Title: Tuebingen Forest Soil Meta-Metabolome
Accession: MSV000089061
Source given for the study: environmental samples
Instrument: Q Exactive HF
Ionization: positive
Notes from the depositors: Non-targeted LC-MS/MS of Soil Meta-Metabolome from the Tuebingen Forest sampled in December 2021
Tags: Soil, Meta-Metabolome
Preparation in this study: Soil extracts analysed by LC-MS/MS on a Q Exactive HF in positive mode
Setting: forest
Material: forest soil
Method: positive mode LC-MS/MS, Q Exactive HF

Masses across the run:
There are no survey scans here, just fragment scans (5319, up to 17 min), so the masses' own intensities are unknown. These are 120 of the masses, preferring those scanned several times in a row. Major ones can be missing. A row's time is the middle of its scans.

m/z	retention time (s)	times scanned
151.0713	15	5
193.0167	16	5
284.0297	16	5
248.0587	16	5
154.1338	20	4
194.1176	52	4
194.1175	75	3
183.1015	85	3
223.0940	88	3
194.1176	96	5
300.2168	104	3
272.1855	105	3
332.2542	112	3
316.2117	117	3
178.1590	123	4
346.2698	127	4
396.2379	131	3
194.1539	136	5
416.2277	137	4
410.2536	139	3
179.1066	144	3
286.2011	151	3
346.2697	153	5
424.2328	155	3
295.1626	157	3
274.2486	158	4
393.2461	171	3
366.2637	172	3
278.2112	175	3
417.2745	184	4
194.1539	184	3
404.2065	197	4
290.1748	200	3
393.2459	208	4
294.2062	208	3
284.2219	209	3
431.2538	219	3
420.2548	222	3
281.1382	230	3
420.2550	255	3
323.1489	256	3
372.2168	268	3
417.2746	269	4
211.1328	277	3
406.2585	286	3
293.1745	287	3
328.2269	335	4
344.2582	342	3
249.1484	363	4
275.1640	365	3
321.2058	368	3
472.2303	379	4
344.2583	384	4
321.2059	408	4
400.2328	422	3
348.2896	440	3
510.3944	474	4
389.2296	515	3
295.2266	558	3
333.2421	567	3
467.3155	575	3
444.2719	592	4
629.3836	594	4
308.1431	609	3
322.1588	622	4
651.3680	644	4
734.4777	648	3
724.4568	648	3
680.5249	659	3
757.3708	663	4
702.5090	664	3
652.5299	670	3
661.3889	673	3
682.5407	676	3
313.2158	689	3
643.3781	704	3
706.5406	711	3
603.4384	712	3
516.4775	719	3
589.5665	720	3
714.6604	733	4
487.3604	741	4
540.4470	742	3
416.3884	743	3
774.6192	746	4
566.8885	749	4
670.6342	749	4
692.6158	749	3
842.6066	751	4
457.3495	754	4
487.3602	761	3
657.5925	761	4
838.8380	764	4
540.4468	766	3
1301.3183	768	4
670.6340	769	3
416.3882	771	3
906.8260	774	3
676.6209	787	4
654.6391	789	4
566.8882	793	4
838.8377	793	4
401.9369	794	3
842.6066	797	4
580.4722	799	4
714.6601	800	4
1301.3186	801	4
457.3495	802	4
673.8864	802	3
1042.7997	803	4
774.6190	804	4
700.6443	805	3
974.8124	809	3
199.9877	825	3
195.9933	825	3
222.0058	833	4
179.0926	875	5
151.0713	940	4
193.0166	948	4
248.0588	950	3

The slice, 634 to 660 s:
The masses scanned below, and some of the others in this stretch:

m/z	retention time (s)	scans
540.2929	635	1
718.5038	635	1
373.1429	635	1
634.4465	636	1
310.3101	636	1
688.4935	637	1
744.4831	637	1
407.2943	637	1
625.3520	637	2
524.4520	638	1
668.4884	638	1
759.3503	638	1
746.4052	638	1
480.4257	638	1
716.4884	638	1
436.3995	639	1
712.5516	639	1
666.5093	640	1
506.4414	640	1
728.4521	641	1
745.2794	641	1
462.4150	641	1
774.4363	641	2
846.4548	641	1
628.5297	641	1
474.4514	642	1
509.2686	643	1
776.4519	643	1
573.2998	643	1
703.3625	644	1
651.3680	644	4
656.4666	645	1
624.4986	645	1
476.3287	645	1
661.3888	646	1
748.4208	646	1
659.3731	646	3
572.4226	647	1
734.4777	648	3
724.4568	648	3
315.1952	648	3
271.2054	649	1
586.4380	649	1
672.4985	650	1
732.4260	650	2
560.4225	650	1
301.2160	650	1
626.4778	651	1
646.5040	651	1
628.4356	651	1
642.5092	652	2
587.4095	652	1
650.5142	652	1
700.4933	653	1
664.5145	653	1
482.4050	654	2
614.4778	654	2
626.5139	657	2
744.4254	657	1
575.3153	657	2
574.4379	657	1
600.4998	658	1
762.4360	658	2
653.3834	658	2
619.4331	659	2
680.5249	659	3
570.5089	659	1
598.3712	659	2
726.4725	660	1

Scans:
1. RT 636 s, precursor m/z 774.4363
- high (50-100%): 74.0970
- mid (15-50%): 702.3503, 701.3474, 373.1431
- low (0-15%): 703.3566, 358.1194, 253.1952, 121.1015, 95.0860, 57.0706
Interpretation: Fragments with one fitting formula: 95.0860 C7H11+, 74.0970 C4H12N+.

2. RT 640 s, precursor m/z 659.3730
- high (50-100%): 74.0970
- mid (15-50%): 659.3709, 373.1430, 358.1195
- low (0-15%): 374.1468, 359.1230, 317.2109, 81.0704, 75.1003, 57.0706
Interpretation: Fragments with one fitting formula: 81.0704 C6H9+, 74.0970 C4H12N+.

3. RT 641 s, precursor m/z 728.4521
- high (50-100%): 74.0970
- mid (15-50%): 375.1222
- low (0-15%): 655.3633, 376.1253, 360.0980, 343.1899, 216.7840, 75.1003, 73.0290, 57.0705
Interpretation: Tentative formulas, best first: C45H62NO7+, score 0.45. Fragments with one fitting formula: 74.0970 C4H12N+.

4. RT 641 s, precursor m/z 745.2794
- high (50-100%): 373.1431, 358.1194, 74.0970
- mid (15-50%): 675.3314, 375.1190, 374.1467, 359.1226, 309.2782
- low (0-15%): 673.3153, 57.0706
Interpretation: The ion at 373.1431 would be the monomer if this is a proton-bound dimer. Fragments with one fitting formula: 74.0970 C4H12N+.

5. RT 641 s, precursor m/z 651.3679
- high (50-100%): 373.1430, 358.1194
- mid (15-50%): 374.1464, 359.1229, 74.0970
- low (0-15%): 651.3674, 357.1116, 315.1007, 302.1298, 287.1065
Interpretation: Fragments with one fitting formula: 74.0970 C4H12N+.

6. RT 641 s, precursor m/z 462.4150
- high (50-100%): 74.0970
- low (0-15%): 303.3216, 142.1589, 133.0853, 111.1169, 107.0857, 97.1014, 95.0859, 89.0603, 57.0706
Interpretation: Best ion formula, uncertain: C26H56NO5+.
Peaks: m/z 57.0706 C4H9+

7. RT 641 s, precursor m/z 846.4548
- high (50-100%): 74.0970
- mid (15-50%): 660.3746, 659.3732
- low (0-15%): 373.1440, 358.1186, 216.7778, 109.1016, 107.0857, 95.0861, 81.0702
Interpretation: Fragments with one fitting formula: 109.1016 C8H13+, 107.0857 C8H11+, 95.0861 C7H11+, 81.0702 C6H9+, 74.0970 C4H12N+.

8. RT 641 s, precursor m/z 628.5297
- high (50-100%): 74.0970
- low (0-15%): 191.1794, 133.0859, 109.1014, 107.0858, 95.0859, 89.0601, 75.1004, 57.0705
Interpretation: Ion formula C40H70NO4+; adduct and structure open.
Peaks: m/z 191.1794 C14H23+ | m/z 57.0705 C4H9+

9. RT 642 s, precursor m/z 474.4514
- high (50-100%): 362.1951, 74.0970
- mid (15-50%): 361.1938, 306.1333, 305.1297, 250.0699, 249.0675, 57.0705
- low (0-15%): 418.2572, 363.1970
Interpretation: Best ion formula, uncertain: C28H60NO4+. Some main peaks are unassigned, so the spectrum may be mixed.

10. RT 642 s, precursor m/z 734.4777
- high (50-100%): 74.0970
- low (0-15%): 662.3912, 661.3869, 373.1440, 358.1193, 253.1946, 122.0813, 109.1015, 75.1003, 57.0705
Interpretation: Fragments with one fitting formula: 122.0813 C4H12NO3+, 74.0970 C4H12N+.

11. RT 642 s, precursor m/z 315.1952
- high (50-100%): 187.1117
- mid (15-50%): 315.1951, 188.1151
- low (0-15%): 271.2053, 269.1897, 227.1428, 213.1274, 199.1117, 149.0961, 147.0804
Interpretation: 1,4a-dimethyl-9-oxo-7-propan-2-yl-3,4,10,10a-tetrahydro-2H-phenanthrene-1-carboxylic acid, C20H26O3, [M+H]+, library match (level 2). SMILES CC(C)c1ccc2c(c1)C(=O)CC1C(C)(C(=O)O)CCCC21C. Belongs to Lipids and lipid-like molecules > Prenol lipids.
Peaks: m/z 315.1951 C20H27O3+ precursor | m/z 271.2053 C19H27O+ loss of CO2 | m/z 269.1897 C19H25O+ loss of CH2O2 | m/z 227.1428 C16H19O+ loss of C4H8O2 | m/z 213.1274 C15H17O+ loss of C5H10O2 | m/z 199.1117 C14H15O+ loss of C6H12O2 | m/z 187.1117 C13H15O+ loss of C7H12O2 | m/z 147.0804 C10H11O+ loss of C10H16O2

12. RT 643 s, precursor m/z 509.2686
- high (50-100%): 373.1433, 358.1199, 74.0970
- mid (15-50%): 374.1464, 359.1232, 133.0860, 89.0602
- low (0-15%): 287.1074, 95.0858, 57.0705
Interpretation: Fragments with one fitting formula: 95.0858 C7H11+, 89.0602 C4H9O2+, 74.0970 C4H12N+. Often a marker: 89.0602 (polyethylene glycol unit); isomers are possible.

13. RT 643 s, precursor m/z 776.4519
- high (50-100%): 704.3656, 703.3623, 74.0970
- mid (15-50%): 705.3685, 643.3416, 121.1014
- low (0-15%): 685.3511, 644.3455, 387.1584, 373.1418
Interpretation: Fragments with one fitting formula: 74.0970 C4H12N+.

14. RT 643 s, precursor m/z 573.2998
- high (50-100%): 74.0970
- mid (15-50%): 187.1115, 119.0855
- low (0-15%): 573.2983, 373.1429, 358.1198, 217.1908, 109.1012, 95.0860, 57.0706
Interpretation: Best ion formula, uncertain: C23H41N8O9+. The call may need more than this one scan.
Peaks: m/z 573.2983 C23H41N8O9+ precursor | m/z 373.1429 C8H21N8O9+ | m/z 217.1908 C11H25N2O2+ | m/z 187.1115 C13H15O+ | m/z 119.0855 C9H11+ | m/z 109.1012 C8H13+ | m/z 95.0860 C7H11+ | m/z 74.0970 C4H12N+ | m/z 57.0706 C4H9+

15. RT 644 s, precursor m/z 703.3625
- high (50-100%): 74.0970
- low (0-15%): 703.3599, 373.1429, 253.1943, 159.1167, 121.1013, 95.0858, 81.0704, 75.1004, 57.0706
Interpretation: Fragments with one fitting formula: 74.0970 C4H12N+.

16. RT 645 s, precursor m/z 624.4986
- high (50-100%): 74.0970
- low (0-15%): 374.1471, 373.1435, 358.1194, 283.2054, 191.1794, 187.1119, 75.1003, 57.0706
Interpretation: Ion formula C40H66NO4+; adduct and structure open.
Peaks: m/z 283.2054 C20H27O+ | m/z 187.1119 C13H15O+ | m/z 57.0706 C4H9+

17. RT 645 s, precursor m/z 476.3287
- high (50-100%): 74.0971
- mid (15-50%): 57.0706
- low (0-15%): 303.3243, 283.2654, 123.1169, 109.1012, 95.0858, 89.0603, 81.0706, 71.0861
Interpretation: Best ion formula, uncertain: C28H47NO3P+. Another ion of the same compound would help confirm this.
Peaks: m/z 109.1012 C8H13+ | m/z 95.0858 C7H11+ | m/z 81.0706 C6H9+ | m/z 71.0861 C5H11+ | m/z 57.0706 C4H9+

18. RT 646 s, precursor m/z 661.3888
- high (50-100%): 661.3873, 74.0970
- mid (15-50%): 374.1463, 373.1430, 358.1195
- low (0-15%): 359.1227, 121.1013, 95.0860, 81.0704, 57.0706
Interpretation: Fragments with one fitting formula: 95.0860 C7H11+, 81.0704 C6H9+, 74.0970 C4H12N+.

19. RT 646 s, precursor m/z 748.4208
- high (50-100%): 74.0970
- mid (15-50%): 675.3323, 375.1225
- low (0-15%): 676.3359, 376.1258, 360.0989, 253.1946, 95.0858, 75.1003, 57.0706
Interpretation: Tentative formulas, best first: C47H58NO7+, score 0.21.

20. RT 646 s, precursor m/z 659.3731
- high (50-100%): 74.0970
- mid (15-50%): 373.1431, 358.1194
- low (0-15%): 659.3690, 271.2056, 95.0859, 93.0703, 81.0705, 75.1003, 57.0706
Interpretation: Fragments with one fitting formula: 81.0705 C6H9+, 74.0970 C4H12N+.

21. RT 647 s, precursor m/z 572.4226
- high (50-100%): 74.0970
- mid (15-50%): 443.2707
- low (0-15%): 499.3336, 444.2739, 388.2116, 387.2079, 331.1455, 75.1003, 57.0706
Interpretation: Tentative formulas, best first: C35H59NO3P+, score 0.22. Fragments with one fitting formula: 74.0970 C4H12N+.

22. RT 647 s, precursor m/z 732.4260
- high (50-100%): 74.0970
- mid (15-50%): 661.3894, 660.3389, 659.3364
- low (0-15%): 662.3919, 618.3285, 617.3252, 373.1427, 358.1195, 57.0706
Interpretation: Fragments with one fitting formula: 74.0970 C4H12N+.

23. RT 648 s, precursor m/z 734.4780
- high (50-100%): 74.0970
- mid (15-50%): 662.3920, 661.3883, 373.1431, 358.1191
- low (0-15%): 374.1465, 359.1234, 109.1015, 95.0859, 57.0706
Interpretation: Fragments with one fitting formula: 109.1015 C8H13+, 95.0859 C7H11+, 74.0970 C4H12N+.

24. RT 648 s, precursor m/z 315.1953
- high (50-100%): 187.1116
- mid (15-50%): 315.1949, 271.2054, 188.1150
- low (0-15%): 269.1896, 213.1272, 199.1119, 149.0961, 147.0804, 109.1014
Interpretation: Level 3: C20H26O3 | [M+H]+ | 1,4a-dimethyl-9-oxo-7-propan-2-yl-3,4,10,10a-tetrahydro-2H-phenanthrene-1-carboxylic acid or isomer | CC(C)c1ccc2c(c1)C(=O)CC1C(C)(C(=O)O)CCCC21C. Class: Prenol lipids.
Peaks: m/z 315.1949 C20H27O3+ precursor | m/z 271.2054 C19H27O+ loss of CO2 | m/z 269.1896 C19H25O+ loss of CH2O2 | m/z 213.1272 C15H17O+ loss of C5H10O2 | m/z 199.1119 C14H15O+ loss of C6H12O2 | m/z 187.1116 C13H15O+ loss of C7H12O2 | m/z 147.0804 C10H11O+ loss of C10H16O2 | m/z 109.1014 C8H13+

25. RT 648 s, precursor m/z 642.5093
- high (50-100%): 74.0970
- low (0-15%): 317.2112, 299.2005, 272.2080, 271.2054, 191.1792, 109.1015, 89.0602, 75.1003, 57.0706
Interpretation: Ion formula C40H68NO5+; adduct and structure open.
Peaks: m/z 317.2112 C20H29O3+ | m/z 299.2005 C20H27O2+ | m/z 271.2054 C19H27O+ | m/z 109.1015 C8H13+ | m/z 57.0706 C4H9+

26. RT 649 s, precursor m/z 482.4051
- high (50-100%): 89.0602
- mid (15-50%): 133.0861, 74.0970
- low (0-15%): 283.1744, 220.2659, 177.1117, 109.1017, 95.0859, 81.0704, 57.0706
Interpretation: Ion formula C25H56NO7+; adduct and structure open. Likely class: Organooxygen compounds.
Peaks: m/z 109.1017 C8H13+ | m/z 95.0859 C7H11+ | m/z 81.0704 C6H9+ | m/z 57.0706 C4H9+

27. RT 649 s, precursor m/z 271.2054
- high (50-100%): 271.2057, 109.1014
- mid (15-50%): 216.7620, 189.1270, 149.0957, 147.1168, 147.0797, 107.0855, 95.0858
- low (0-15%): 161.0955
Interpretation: Ion formula C19H27O+; adduct and structure open.
Peaks: m/z 271.2057 C19H27O+ precursor | m/z 189.1270 C13H17O+ loss of C6H10 | m/z 161.0955 C11H13O+ loss of C8H14 | m/z 147.0797 C10H11O+ loss of C9H16 | m/z 109.1014 C8H13+ loss of C11H14O | m/z 107.0855 C8H11+ loss of C11H16O | m/z 95.0858 C7H11+ loss of C12H16O

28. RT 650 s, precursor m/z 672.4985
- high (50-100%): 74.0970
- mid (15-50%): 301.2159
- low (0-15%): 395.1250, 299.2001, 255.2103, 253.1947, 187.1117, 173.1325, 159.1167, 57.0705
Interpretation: Best ion formula, uncertain: C44H66NO4+. Another ion of the same compound would help confirm this.
Peaks: m/z 301.2159 C20H29O2+ | m/z 299.2001 C20H27O2+ | m/z 255.2103 C19H27+ | m/z 253.1947 C19H25+ | m/z 187.1117 C13H15O+ | m/z 74.0970 C4H12N+ | m/z 57.0705 C4H9+

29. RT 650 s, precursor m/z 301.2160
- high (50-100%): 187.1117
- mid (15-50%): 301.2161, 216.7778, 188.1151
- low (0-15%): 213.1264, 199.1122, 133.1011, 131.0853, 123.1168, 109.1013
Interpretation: Likely formula C20H28O2 ([M+H]+, ion C20H29O2+). Likely class: Prenol lipids.
Peaks: m/z 301.2161 C20H29O2+ precursor | m/z 199.1122 C14H15O+ loss of C6H14O | m/z 187.1117 C13H15O+ loss of C7H14O | m/z 109.1013 C8H13+ loss of C12H16O2

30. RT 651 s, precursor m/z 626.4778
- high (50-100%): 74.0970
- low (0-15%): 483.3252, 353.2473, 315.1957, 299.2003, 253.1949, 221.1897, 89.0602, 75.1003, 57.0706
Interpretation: Best ion formula, uncertain: C39H64NO5+.
Peaks: m/z 353.2473 C24H33O2+ | m/z 315.1957 C20H27O3+ | m/z 299.2003 C20H27O2+ | m/z 253.1949 C19H25+ | m/z 221.1897 C15H25O+ | m/z 57.0706 C4H9+

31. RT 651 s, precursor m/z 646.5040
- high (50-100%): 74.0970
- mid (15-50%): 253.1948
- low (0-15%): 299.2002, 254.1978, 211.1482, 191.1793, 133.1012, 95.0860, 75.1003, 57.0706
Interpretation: Ion formula C39H68NO6+; adduct and structure open.
Peaks: m/z 299.2002 C20H27O2+ | m/z 253.1948 C19H25+ | m/z 211.1482 C16H19+ | m/z 191.1793 C14H23+ | m/z 95.0860 C7H11+ | m/z 57.0706 C4H9+

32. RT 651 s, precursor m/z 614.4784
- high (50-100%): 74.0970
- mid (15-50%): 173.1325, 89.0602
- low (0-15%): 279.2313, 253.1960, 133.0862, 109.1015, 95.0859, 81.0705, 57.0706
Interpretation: Best ion formula, uncertain: C38H64NO5+.
Peaks: m/z 279.2313 C18H31O2+ | m/z 253.1960 C19H25+ | m/z 109.1015 C8H13+ | m/z 95.0859 C7H11+ | m/z 81.0705 C6H9+ | m/z 57.0706 C4H9+

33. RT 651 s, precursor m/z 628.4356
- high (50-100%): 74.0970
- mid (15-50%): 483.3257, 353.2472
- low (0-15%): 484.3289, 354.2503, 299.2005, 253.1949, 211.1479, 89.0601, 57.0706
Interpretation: Tentative formulas, best first: C41H58NO4+, score 0.48. Fragments with one fitting formula: 89.0601 C4H9O2+, 74.0970 C4H12N+.

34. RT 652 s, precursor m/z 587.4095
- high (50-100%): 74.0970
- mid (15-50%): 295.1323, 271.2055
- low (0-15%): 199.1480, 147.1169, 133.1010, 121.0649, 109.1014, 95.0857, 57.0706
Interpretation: Fragments with one fitting formula: 121.0649 C8H9O+, 109.1014 C8H13+, 95.0857 C7H11+, 74.0970 C4H12N+.

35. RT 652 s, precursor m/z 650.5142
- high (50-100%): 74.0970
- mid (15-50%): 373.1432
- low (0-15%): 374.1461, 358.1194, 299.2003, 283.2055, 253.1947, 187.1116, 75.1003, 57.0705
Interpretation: Tentative formulas, best first: C42H68NO4+, score 0.69. Assuming C42H68NO4+: assigned ions: 299.2003 C20H27O2+, 283.2055 C20H27O+, 253.1947 C19H25+, 187.1116 C13H15O+, 74.0970 C4H12N+, 57.0705 C4H9+.

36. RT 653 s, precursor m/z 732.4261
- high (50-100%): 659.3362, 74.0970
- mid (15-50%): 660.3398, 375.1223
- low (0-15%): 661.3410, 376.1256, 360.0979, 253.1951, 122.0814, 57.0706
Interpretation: Tentative formulas, best first: C47H58NO6+, score 0.30. Fragments with one fitting formula: 122.0814 C4H12NO3+, 74.0970 C4H12N+.

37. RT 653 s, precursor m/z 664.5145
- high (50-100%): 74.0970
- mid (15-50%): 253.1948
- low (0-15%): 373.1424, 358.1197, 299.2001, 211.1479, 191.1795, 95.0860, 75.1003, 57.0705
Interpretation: Ion formula C39H70NO7+; adduct and structure open. Another ion of the same compound would help confirm this.
Peaks: m/z 299.2001 C20H27O2+ | m/z 253.1948 C19H25+ | m/z 211.1479 C16H19+ | m/z 191.1795 C14H23+ | m/z 95.0860 C7H11+ | m/z 74.0970 C4H12N+ | m/z 57.0705 C4H9+

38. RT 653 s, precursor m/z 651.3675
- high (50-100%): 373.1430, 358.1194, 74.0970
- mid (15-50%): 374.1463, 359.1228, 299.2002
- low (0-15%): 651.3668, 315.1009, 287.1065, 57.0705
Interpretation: Best ion formula, uncertain: C40H52NaO6+. Another ion of the same compound would help confirm this.

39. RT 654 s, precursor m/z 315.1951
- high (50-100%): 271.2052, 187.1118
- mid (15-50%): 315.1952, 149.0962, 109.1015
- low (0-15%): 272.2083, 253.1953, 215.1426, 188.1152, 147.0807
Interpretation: [M+H]+ of C20H26O3; a weak lead is CC(C)c1ccc2c(c1)C(=O)CC1C(C)(C(=O)O)CCCC21C or something close to it.
Candidates for C20H26O3 [M+H]+, with the chance of each: 0.13 CC(C)c1ccc2c(c1)C(=O)CC1C(C)(C(=O)O)CCCC21C | 0.05 CC(C)c1ccc2c(c1)C(=O)CC1C(C)(OC=O)CCCC21C | 0.05 C=C(CO)c1ccc2c(c1)CCC1C(C)(C(=O)O)CCCC21C | 0.77 other
Peaks: m/z 315.1952 C20H27O3+ precursor | m/z 271.2052 C19H27O+ loss of CO2 | m/z 253.1953 C19H25+ loss of CH2O3 | m/z 215.1426 C15H19O+ loss of C5H8O2 | m/z 187.1118 C13H15O+ loss of C7H12O2 | m/z 147.0807 C10H11O+ loss of C10H16O2 | m/z 109.1015 C8H13+

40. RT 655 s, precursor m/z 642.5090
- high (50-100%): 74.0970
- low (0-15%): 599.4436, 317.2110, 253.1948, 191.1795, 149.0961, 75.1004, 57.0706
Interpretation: Ion formula C40H68NO5+; adduct and structure open.
Peaks: m/z 317.2110 C20H29O3+ | m/z 57.0706 C4H9+

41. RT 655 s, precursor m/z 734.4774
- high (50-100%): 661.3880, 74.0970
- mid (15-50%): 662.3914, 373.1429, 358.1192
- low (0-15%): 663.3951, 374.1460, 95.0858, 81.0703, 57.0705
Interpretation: Fragments with one fitting formula: 95.0858 C7H11+, 81.0703 C6H9+, 74.0970 C4H12N+.

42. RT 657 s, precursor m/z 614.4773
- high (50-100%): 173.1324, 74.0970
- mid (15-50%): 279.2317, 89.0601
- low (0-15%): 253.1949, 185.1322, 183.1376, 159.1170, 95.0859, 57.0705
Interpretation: Best ion formula, uncertain: C38H64NO5+.
Peaks: m/z 279.2317 C18H31O2+ | m/z 253.1949 C19H25+ | m/z 185.1322 C14H17+ | m/z 183.1376 C11H19O2+ | m/z 95.0859 C7H11+ | m/z 57.0705 C4H9+

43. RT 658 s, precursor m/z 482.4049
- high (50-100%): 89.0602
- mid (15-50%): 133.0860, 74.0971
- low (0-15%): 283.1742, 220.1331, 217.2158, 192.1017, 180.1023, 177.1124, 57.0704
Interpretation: Ion formula C25H56NO7+; adduct and structure open. Likely class: Organooxygen compounds.
Peaks: m/z 217.2158 C13H29O2+ | m/z 180.1023 C10H14NO2+ | m/z 57.0704 C4H9+

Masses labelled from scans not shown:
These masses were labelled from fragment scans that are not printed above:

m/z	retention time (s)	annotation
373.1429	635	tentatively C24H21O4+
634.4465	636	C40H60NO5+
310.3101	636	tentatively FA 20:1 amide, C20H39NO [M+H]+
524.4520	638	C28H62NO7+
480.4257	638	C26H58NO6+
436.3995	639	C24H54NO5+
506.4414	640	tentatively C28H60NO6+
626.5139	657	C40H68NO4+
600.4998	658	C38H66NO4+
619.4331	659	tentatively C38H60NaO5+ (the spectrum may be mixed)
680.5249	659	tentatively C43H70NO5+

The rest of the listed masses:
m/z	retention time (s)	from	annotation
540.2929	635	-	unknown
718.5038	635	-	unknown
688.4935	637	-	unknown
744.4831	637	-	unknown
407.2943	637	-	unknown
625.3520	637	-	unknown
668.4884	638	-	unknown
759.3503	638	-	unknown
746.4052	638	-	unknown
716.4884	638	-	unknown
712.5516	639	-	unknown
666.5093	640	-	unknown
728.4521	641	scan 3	unknown
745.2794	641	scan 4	unknown
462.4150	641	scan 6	tentatively C26H56NO5+
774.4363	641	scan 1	unknown
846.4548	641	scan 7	unknown
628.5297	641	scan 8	C40H70NO4+
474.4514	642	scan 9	tentatively C28H60NO4+ (the spectrum may be mixed)
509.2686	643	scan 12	unknown
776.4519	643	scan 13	unknown
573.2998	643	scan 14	tentatively C23H41N8O9+
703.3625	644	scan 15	unknown
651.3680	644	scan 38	tentatively C40H52NaO6+
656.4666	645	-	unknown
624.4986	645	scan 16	C40H66NO4+
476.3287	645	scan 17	tentatively C28H47NO3P+
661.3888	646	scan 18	unknown
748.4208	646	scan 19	unknown
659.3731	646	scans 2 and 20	unknown
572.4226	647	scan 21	unknown
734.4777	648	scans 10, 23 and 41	unknown
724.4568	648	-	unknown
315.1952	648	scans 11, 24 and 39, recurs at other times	putatively 1,4a-dimethyl-9-oxo-7-propan-2-yl-3,4,10,10a-tetrahydro-2H-phenanthrene-1-carboxylic acid, C20H26O3 [M+H]+ (perhaps background, or a peak's tail)
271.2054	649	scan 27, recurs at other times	C19H27O+ (perhaps background, or a peak's tail)
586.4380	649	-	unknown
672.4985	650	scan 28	tentatively C44H66NO4+
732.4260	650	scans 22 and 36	unknown
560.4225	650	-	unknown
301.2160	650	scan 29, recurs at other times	probably C20H28O2 [M+H]+ (perhaps background, or a peak's tail)
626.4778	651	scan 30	tentatively C39H64NO5+
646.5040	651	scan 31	C39H68NO6+
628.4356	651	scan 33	unknown
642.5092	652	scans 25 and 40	C40H68NO5+
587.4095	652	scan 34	unknown
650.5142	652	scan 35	unknown
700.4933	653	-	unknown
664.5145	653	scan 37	probably C39H70NO7+
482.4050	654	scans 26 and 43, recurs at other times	C25H56NO7+ (perhaps background, or a peak's tail)
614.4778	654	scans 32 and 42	tentatively C38H64NO5+
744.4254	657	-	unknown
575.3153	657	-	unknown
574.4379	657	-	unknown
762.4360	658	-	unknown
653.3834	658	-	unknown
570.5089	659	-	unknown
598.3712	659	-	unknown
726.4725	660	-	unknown